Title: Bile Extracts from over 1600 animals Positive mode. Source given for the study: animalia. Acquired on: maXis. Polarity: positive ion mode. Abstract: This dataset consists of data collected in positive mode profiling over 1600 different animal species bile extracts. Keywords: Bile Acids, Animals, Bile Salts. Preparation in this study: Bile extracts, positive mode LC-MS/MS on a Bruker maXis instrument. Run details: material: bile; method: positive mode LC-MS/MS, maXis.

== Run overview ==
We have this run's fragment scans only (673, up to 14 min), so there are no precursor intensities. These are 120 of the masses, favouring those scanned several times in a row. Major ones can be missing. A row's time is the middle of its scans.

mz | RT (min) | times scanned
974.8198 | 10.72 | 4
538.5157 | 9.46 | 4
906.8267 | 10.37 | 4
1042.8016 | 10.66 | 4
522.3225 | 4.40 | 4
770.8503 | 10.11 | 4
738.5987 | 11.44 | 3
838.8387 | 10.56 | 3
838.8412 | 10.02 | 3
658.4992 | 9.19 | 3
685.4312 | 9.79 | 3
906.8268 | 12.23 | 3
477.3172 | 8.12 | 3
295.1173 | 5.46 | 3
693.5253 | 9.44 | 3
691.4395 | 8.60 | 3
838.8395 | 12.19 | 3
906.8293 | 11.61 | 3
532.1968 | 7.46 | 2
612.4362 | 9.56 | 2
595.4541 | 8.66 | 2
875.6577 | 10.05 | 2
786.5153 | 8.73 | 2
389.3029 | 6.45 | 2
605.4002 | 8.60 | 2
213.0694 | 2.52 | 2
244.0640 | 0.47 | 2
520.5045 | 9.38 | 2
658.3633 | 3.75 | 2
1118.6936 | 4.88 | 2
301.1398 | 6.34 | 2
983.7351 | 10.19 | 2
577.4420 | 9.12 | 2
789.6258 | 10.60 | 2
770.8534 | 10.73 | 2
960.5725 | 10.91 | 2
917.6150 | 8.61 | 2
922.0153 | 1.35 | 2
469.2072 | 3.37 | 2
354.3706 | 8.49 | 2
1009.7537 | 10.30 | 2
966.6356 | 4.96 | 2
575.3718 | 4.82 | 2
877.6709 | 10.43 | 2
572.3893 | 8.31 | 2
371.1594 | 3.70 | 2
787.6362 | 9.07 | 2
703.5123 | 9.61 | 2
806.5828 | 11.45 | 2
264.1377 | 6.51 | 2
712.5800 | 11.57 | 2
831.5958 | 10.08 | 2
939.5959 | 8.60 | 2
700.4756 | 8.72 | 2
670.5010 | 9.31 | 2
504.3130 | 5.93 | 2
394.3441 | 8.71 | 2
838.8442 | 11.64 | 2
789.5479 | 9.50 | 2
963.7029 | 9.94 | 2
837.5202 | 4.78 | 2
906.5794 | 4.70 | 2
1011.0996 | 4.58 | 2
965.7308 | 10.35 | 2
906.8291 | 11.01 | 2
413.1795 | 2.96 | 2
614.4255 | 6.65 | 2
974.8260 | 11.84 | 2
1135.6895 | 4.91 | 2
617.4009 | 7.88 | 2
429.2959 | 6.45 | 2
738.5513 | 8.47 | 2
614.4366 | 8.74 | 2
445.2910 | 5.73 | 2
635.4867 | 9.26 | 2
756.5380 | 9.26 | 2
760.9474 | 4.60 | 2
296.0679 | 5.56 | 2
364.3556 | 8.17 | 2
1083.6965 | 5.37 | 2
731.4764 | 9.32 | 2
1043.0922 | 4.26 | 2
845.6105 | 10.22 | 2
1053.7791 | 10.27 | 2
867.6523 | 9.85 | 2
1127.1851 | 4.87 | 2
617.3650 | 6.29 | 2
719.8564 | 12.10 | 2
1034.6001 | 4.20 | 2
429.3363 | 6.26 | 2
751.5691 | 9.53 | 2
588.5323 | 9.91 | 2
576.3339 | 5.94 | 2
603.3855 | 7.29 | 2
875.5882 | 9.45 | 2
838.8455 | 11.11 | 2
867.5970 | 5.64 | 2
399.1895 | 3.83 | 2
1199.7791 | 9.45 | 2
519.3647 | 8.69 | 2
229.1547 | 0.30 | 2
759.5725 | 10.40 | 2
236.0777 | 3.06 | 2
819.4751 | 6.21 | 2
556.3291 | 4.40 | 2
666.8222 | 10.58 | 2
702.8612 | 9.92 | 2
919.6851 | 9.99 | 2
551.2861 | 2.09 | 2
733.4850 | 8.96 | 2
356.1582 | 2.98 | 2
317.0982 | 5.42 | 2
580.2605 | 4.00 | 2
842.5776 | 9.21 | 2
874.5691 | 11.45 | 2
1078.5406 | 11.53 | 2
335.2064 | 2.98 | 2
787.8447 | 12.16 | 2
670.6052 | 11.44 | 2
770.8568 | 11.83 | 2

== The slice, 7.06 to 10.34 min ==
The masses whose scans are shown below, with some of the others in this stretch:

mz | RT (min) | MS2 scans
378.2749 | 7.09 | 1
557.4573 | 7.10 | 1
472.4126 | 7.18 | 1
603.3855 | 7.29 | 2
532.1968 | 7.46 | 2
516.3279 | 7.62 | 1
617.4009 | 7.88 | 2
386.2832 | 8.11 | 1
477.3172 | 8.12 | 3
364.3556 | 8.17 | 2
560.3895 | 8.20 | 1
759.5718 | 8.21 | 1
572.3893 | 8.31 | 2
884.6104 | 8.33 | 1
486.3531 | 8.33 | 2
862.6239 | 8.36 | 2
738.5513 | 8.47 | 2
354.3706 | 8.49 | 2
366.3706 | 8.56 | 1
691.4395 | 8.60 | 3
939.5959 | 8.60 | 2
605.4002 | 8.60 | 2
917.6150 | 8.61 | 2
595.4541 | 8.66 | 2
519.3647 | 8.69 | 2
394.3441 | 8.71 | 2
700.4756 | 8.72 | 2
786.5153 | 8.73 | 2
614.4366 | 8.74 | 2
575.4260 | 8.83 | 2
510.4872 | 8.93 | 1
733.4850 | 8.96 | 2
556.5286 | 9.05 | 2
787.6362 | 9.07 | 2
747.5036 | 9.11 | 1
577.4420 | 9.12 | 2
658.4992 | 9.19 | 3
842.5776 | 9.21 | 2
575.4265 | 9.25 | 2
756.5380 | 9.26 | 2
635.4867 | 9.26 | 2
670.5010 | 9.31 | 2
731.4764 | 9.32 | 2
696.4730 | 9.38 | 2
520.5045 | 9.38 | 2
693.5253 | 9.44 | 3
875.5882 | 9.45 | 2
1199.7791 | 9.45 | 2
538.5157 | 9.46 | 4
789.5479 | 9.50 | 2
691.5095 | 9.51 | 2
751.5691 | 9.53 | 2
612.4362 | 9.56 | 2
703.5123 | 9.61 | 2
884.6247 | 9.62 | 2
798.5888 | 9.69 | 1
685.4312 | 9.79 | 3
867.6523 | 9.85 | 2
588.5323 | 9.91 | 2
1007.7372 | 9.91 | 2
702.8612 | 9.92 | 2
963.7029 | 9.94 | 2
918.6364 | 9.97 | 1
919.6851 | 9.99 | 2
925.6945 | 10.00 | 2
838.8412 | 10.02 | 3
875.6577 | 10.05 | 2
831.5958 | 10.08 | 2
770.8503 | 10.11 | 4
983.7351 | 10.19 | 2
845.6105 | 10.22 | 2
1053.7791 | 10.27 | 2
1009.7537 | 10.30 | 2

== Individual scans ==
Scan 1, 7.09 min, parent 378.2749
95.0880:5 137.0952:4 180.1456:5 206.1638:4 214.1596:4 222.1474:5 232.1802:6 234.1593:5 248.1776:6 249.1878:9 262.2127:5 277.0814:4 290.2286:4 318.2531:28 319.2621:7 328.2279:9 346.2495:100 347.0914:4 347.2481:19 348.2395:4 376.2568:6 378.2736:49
Losses from the precursor: CH4O to 346.2495, C2H4O2 to 318.2531. Tentative formulas, best first: C21H36N3O3+ 0.42. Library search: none.

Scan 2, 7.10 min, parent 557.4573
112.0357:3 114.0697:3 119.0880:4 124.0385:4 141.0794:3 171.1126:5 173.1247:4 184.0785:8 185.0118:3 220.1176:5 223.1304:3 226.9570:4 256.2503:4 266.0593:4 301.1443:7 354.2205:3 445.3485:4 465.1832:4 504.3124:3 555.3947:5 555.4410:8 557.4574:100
Best ion formula, uncertain: C36H61O4+. A better scan would help confirm this.

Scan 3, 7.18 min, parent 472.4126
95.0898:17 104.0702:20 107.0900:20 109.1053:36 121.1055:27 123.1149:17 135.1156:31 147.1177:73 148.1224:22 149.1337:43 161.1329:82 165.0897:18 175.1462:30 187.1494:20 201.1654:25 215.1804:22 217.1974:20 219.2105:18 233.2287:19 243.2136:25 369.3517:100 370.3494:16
Composition C31H54NO2+; not identified further. Confidence 0.98. Likely class: Steroids and steroid derivatives.
Peaks: 135.1156 = C10H15+; 147.1177 = C11H15+; 149.1337 = C11H17+; 161.1329 = C12H17+; 165.0897 = C10H13O2+; 175.1462 = C13H19+; 187.1494 = C14H19+; 201.1654 = C15H21+; 215.1804 = C16H23+; 217.1974 = C16H25+; 219.2105 = C16H27+; 233.2287 = C17H29+; 243.2136 = C18H27+; 369.3517 = C27H45+ loss of C4H9NO2; 370.3494 = C26H44N+ loss of C5H10O2

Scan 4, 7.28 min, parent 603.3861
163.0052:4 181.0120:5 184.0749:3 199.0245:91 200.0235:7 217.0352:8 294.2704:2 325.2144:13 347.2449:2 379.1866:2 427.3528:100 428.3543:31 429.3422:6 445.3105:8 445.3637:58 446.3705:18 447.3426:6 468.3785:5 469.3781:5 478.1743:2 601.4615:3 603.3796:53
Ion C33H56NaO8+, likely [M+Na]+ of C33H56O8; structure open. Confidence 0.77.
Peaks: 199.0245 = C8H7O6+; 217.0352 = C8H9O7+; 427.3528 = C27H48NaO2+ loss of C6H8O6

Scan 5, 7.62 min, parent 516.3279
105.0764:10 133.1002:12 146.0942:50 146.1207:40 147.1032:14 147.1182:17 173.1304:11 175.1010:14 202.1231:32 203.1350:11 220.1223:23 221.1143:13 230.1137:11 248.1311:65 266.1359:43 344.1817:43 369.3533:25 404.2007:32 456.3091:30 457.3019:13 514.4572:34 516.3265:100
Ion C28H47NNaO6+, likely [M+Na]+ of C28H47NO6; structure open. A better scan would help confirm this. Confidence 0.79.
Peaks: 146.0942 = C8H13NNa+; 147.1032 = C7H15O3+; 147.1182 = C11H15+; 202.1231 = C13H16NO+; 221.1143 = C11H18NaO3+; 230.1137 = C12H17NNaO2+; 248.1311 = C14H18NO3+; 344.1817 = C18H27NNaO4+ loss of C10H20O2; 404.2007 = C20H31NNaO6+ loss of C8H16; 456.3091 = C26H43NNaO4+ loss of C2H4O2; 516.3265 = C28H47NNaO6+ (precursor)

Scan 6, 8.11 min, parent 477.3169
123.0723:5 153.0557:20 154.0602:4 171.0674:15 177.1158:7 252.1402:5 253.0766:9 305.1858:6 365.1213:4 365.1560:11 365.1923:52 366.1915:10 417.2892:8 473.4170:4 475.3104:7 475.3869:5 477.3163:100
Ion C26H46NaO6+, likely [M+Na]+ of C26H46O6; structure open. A better scan would help confirm this. Confidence 0.84.
Peaks: 153.0557 = C8H9O3+; 365.1923 = C18H30NaO6+ loss of C8H16; 477.3163 = C26H46NaO6+ (precursor)

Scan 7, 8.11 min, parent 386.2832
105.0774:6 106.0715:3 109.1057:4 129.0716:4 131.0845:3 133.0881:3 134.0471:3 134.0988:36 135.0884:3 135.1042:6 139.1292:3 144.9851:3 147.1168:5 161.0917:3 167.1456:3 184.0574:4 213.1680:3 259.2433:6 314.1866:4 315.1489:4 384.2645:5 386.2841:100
Composition C28H36N+; not identified further. A better scan would help confirm this.

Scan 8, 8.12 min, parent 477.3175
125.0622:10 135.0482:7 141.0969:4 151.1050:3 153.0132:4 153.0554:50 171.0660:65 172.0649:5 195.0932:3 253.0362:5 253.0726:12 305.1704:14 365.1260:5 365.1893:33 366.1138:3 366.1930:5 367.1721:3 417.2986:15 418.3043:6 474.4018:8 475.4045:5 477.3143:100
Ion C26H46NaO6+, likely [M+Na]+ of C26H46O6; structure open. Confidence 0.88.
Peaks: 153.0554 = C8H9O3+; 171.0660 = C8H11O4+; 305.1704 = C16H26NaO4+ loss of C10H20O2; 365.1893 = C18H30NaO6+ loss of C8H16; 417.2986 = C24H42NaO4+ loss of C2H4O2; 477.3143 = C26H46NaO6+ (precursor)
Chance of each structure for C26H46O6 [M+Na]+: CCCCC(CC)COC(=O)C1CCC(OC(C)=O)CC1C(=O)OCC(CC)CCCC (in silico), p=6%; CCCCC(CC)COC(=O)C1CC(OC(C)=O)CC(C(=O)OCC(CC)CCCC)C1 (in silico), p=4%; other, p=90%

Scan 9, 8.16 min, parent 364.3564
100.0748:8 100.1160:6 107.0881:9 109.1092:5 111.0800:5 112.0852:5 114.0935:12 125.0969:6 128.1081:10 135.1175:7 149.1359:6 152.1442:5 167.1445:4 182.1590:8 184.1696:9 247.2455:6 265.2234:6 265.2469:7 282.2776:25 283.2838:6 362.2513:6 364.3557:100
Composition C24H46NO+; not identified further. A better scan would help confirm this.

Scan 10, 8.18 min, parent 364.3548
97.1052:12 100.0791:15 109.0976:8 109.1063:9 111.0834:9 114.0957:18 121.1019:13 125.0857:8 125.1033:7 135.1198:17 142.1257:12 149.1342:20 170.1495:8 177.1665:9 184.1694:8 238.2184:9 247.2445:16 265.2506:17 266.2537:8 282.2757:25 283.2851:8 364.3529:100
Best ion formula, uncertain: C24H46NO+. A better scan would help confirm this.

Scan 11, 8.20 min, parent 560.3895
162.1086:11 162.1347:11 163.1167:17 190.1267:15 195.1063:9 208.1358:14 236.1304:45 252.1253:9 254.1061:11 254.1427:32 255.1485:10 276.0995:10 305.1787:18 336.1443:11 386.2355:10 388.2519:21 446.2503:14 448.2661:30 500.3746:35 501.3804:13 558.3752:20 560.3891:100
Best ion formula, uncertain: C31H55NNaO6+. A better scan would help confirm this.

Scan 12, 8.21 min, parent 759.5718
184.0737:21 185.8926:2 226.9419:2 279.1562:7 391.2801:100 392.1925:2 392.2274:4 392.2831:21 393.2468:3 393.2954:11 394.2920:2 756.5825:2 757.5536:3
Best ion formula, uncertain: C44H80NaO8+. Confidence 0.78.
Peaks: 393.2954 = C22H42NaO4+

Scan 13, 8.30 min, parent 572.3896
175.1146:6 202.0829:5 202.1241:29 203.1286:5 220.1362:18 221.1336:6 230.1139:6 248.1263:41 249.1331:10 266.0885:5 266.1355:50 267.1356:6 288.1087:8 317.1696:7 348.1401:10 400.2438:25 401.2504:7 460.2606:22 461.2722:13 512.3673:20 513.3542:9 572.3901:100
Best ion formula, uncertain: C32H55NNaO6+. Confidence 0.51.
Peaks: 202.0829 = C10H13NNaO2+; 202.1241 = C13H16NO+; 221.1336 = C17H17+; 230.1139 = C12H17NNaO2+; 249.1331 = C11H21O6+; 266.1355 = C12H21NNaO4+; 317.1696 = C17H26NaO4+; 348.1401 = C16H23NNaO6+; 400.2438 = C22H35NNaO4+ loss of C10H20O2; 512.3673 = C30H51NNaO4+ loss of C2H4O2; 572.3901 = C32H55NNaO6+ (precursor)

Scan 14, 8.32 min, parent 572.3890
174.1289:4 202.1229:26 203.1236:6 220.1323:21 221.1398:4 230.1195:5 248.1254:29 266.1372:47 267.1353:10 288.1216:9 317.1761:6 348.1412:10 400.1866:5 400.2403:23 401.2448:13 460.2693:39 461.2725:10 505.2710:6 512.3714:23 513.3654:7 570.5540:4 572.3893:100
Losses from the precursor: C2H4O2 to 512.3714. No formula scored well. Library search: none.

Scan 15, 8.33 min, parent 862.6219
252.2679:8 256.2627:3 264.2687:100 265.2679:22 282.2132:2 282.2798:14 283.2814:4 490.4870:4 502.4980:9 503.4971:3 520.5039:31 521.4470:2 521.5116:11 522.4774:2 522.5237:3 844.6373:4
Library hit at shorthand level: Hex2Cer 18:1;O2/16:0 | C46H87NO13 | [M+H]+.
Peaks: 252.2679 = C17H34N+; 256.2627 = C16H34NO+; 264.2687 = C18H34N+; 282.2798 = C18H36NO+; 502.4980 = C34H64NO+; 522.5237 = C34H68NO2+

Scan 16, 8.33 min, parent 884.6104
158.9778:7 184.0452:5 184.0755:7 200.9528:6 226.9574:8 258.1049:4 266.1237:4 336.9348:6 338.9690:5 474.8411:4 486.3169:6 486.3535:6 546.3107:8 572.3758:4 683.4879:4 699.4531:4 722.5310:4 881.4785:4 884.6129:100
Comes out with scan 15, and the two masses fit one molecule, C46H87NO13, as [M+H]+ there and [M+Na]+ here. Going by this scan only: [M+H]+ of PC 44:9, C52H86NO8P (rule-based lipid annotation). Only the total of carbons and double bonds is known.
Peaks: 572.3758 = C30H55NO7P+; 884.6129 = C52H87NO8P+ (precursor)

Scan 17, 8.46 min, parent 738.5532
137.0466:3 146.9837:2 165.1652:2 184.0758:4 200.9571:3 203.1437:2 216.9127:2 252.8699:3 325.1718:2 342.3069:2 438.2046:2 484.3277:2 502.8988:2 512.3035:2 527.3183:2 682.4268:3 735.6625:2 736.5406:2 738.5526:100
Best ion formula, uncertain: C41H77N3O6P+. Another ion of the same compound would help confirm this. Confidence 0.67.
Peaks: 146.9837 = C4H4O4P+; 165.1652 = C12H21+; 184.0758 = C12H10NO+; 203.1437 = C14H19O+; 484.3277 = C25H47N3O4P+; 738.5526 = C41H77N3O6P+ (precursor)

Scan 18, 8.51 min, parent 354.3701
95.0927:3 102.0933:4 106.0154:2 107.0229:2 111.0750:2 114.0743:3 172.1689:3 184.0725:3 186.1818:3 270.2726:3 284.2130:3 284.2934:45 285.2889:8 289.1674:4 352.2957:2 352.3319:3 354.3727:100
[M+H]+ of C23H47NO; probably amylamine-C18:0, CCCCCCCCCCCCCCCCCC(=O)NCCCCC or a near isomer. Confidence 0.73.
Peaks: 172.1689 = C10H22NO+ loss of C13H26; 284.2934 = C18H38NO+ loss of C5H10; 354.3727 = C23H48NO+ (precursor)
Chance of each structure for C23H47NO [M+H]+: amylamine-C18:0, CCCCCCCCCCCCCCCCCC(=O)NCCCCC, p=9%; N-dodecylundecanamide, CCCCCCCCCCCCNC(=O)CCCCCCCCCC, p=5%; N-(3-methylbutyl)octadecanamide, CCCCCCCCCCCCCCCCCC(=O)NCCC(C)C, p=5%; other, p=81%

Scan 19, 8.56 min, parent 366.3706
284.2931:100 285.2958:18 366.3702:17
[M+H]+ of C24H47NO; probably N-cyclohexyloctadecanamide, CCCCCCCCCCCCCCCCCC(=O)NC1CCCCC1 or a near isomer. Confidence 0.78. Likely class: Fatty Acyls.
Peaks: 284.2931 = C18H38NO+ loss of C6H10; 366.3702 = C24H48NO+ (precursor)

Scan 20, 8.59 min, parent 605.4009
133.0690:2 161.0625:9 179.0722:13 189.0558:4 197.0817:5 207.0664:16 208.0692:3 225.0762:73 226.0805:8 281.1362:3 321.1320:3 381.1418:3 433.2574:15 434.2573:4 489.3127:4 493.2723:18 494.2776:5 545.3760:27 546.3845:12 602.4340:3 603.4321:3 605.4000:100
Best ion formula, uncertain: C33H58NaO8+. Confidence 0.67.
Peaks: 179.0722 = C10H11O3+; 189.0558 = C11H9O3+; 197.0817 = C10H13O4+; 207.0664 = C11H11O4+; 225.0762 = C11H13O5+; 433.2574 = C23H38NaO6+ loss of C10H20O2; 493.2723 = C25H42NaO8+ loss of C8H16; 545.3760 = C31H54NaO6+ loss of C2H4O2; 605.4000 = C33H58NaO8+ (precursor)

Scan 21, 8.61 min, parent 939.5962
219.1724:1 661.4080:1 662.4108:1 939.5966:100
A weak lead: PI 42:6, C51H87O13P, [M+H]+. A better scan would help confirm this. Confidence 0.68.
Peaks: 219.1724 = C15H23O+; 661.4080 = C34H62O10P+; 939.5966 = C51H88O13P+ (precursor)

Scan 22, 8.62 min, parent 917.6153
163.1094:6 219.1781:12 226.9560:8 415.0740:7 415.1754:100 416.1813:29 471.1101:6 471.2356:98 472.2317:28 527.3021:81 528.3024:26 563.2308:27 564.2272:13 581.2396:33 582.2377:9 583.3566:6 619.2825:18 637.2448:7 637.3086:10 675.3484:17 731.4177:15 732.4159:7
Tentatively CC(C)(C)c1cc(CCC(=O)OCC(CO)(COC(=O)CCc2cc(C(C)(C)C)c(O)c(C(C)(C)C)c2)COC(=O)CCc2cc(C(C)(C)C)c(O)c(C(C)(C)C)c2)cc(C(C)(C)C)c1O (C56H84O10, [M+H]+). A better scan would help confirm this. Confidence 0.68.
Peaks: 415.1754 = C23H27O7+; 527.3021 = C31H43O7+; 563.2308 = C32H35O9+; 581.2396 = C32H37O10+; 583.3566 = C35H51O7+; 637.3086 = C36H45O10+; 675.3484 = C40H51O9+; 731.4177 = C44H59O9+ loss of C12H26O
Chance of each structure for C56H84O10 [M+H]+: CC(C)(C)c1cc(CCC(=O)OCC(CO)(COC(=O)CCc2cc(C(C)(C)C)c(O)c(C(C)(C)C)c2)COC(=O)CCc2cc(C(C)(C)C)c(O)c(C(C)(C)C)c2)cc(C(C)(C)C)c1O, p=68%; other, p=32%

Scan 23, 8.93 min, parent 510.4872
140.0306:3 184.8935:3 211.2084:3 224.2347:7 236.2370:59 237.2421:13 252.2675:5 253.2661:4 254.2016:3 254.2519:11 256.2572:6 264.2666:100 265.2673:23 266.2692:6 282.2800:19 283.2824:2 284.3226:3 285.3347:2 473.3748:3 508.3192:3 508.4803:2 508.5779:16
Lipid: Cer 32:1;O2 (C32H63NO3, [M+H]+).
Peaks: 224.2347 = C15H30N+; 236.2370 = C16H30N+; 252.2675 = C17H34N+; 264.2666 = C18H34N+; 282.2800 = C18H36NO+

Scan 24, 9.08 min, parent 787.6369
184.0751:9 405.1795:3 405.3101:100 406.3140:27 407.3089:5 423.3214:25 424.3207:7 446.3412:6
Composition C54H84NaO2+; not identified further. Confidence 1.00. Likely class: Steroids and steroid derivatives.
Peaks: 405.3101 = C27H42NaO+

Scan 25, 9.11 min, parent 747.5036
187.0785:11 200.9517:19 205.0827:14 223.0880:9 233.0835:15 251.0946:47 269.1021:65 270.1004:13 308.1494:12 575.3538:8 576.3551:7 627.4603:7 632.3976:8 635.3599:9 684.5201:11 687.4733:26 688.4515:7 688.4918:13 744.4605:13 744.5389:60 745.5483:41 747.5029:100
Best ion formula, uncertain: C43H71O10+. A better scan would help confirm this. Much of the strong signal is not assigned to this ion.

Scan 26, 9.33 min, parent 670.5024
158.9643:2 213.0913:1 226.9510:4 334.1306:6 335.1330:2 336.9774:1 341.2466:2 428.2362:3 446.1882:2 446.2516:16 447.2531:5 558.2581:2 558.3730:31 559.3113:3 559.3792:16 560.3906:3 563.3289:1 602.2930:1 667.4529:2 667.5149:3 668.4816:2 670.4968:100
Best ion formula, uncertain: C39H69NNaO6+. Another ion of the same compound would help confirm this. Confidence 0.58.
Peaks: 213.0913 = C14H13O2+; 428.2362 = C23H35NNaO5+; 446.2516 = C23H37NNaO6+; 558.3730 = C31H53NNaO6+ loss of C8H16; 670.4968 = C39H69NNaO6+ (precursor)

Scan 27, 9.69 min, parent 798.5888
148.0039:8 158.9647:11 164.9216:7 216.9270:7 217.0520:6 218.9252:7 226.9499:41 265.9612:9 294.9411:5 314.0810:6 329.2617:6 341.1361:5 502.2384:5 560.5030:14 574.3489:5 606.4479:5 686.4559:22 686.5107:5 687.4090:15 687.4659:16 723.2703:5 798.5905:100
Best ion formula, uncertain: C48H80NO8+. Another ion of the same compound would help confirm this.

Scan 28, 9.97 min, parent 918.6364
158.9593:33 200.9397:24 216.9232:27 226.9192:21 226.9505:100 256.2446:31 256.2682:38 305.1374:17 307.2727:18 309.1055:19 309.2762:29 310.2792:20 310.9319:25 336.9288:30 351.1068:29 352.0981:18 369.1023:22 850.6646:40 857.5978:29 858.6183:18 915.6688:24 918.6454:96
Losses from the precursor: C2H4O2 to 858.6183. No formula scored well. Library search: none.

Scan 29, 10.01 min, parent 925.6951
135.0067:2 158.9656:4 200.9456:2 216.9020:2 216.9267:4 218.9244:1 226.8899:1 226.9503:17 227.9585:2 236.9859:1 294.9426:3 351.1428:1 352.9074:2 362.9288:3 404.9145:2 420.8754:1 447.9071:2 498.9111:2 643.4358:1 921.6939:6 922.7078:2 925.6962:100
Best ion formula, uncertain: C52H98N2O9P+. A better scan would help confirm this.

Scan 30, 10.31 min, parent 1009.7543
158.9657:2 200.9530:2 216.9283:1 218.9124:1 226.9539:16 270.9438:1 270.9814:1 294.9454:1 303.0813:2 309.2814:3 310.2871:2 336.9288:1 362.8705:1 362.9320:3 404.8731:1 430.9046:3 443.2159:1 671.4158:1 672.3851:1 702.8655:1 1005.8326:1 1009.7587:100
Best ion formula, uncertain: C56H106NaO13+. Another ion of the same compound would help confirm this.

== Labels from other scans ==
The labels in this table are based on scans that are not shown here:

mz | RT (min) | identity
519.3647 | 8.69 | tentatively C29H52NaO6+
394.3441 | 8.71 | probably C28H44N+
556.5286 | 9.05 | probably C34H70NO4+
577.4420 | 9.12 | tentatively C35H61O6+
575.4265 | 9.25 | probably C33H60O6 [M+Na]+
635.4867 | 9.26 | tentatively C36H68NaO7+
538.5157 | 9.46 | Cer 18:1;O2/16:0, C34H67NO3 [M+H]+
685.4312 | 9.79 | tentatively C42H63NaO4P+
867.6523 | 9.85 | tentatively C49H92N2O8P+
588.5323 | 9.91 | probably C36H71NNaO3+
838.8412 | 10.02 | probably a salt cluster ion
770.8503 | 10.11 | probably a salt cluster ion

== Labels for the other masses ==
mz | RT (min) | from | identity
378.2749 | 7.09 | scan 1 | unknown
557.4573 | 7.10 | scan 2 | tentatively C36H61O4+
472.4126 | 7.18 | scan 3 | C31H54NO2+
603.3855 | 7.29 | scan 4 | probably C33H56O8 [M+Na]+
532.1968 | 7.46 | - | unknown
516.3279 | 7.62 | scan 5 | probably C28H47NO6 [M+Na]+
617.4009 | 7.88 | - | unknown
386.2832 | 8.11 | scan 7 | probably C28H36N+
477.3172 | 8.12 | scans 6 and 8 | probably C26H46O6 [M+Na]+
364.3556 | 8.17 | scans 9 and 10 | probably C24H46NO+
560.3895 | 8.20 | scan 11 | tentatively C31H55NNaO6+
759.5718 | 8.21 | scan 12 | tentatively C44H80NaO8+
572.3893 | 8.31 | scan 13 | tentatively C32H55NNaO6+
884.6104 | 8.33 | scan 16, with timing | PC 44:9, C52H86NO8P [M+H]+, though it may just be [M+Na]+ of the molecule that gives 862.6239 (putatively Hex2Cer 18:1;O2/16:0)
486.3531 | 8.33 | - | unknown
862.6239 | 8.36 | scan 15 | putatively Hex2Cer 18:1;O2/16:0, C46H87NO13 [M+H]+
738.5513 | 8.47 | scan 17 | tentatively C41H77N3O6P+
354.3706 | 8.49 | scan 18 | likely amylamine-C18:0 or an isomer, C23H47NO [M+H]+
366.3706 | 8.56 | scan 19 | likely N-cyclohexyloctadecanamide or an isomer, C24H47NO [M+H]+, usually a lab contaminant
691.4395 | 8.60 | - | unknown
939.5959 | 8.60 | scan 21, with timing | tentatively PI 42:6, C51H87O13P [M+H]+, though it may just be [M+Na]+ of the molecule that gives 917.6150 (C56H84O10), usually a lab contaminant
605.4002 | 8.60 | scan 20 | tentatively C33H58NaO8+
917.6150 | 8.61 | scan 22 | tentatively CC(C)(C)c1cc(CCC(=O)OCC(CO)(COC(=O)CCc2cc(C(C)(C)C)c(O)c(C(C)(C)C)c2)COC(=O)CCc2cc(C(C)(C)C)c(O)c(C(C)(C)C)c2)cc(C(C)(C)C)c1O, C56H84O10 [M+H]+, usually a lab contaminant
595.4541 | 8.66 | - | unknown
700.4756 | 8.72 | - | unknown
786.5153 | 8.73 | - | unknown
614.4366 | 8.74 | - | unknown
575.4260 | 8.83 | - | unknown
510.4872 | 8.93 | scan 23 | Cer 32:1;O2, C32H63NO3 [M+H]+
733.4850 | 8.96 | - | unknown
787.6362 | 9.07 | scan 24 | C54H84NaO2+
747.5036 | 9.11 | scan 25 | tentatively C43H71O10+ (the spectrum may be mixed)
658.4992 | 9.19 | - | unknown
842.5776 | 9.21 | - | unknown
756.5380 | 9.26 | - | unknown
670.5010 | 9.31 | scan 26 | tentatively C39H69NNaO6+
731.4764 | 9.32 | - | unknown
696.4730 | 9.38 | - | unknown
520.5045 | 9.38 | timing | probably [M+H-H2O]+ of the molecule that gives 538.5157 (Cer 18:1;O2/16:0)
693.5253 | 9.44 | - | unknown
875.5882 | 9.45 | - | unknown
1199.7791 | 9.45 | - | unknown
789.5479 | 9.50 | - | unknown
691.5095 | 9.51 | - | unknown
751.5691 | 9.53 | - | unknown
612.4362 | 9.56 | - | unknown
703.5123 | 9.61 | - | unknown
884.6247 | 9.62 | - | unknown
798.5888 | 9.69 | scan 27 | tentatively C48H80NO8+
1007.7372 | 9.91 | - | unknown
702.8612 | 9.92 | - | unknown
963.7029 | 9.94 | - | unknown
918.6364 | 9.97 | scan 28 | unknown
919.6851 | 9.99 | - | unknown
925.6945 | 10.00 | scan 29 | tentatively C52H98N2O9P+
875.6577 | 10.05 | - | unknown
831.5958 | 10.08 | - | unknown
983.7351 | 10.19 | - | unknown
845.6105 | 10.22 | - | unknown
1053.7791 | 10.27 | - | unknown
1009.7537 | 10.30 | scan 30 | tentatively C56H106NaO13+

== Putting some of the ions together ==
- At 9.46 min, 2 masses probably come from one molecule, Cer 18:1;O2/16:0 (C34H67NO3): 538.5157 [M+H]+ and 520.5045 [M+H-H2O]+.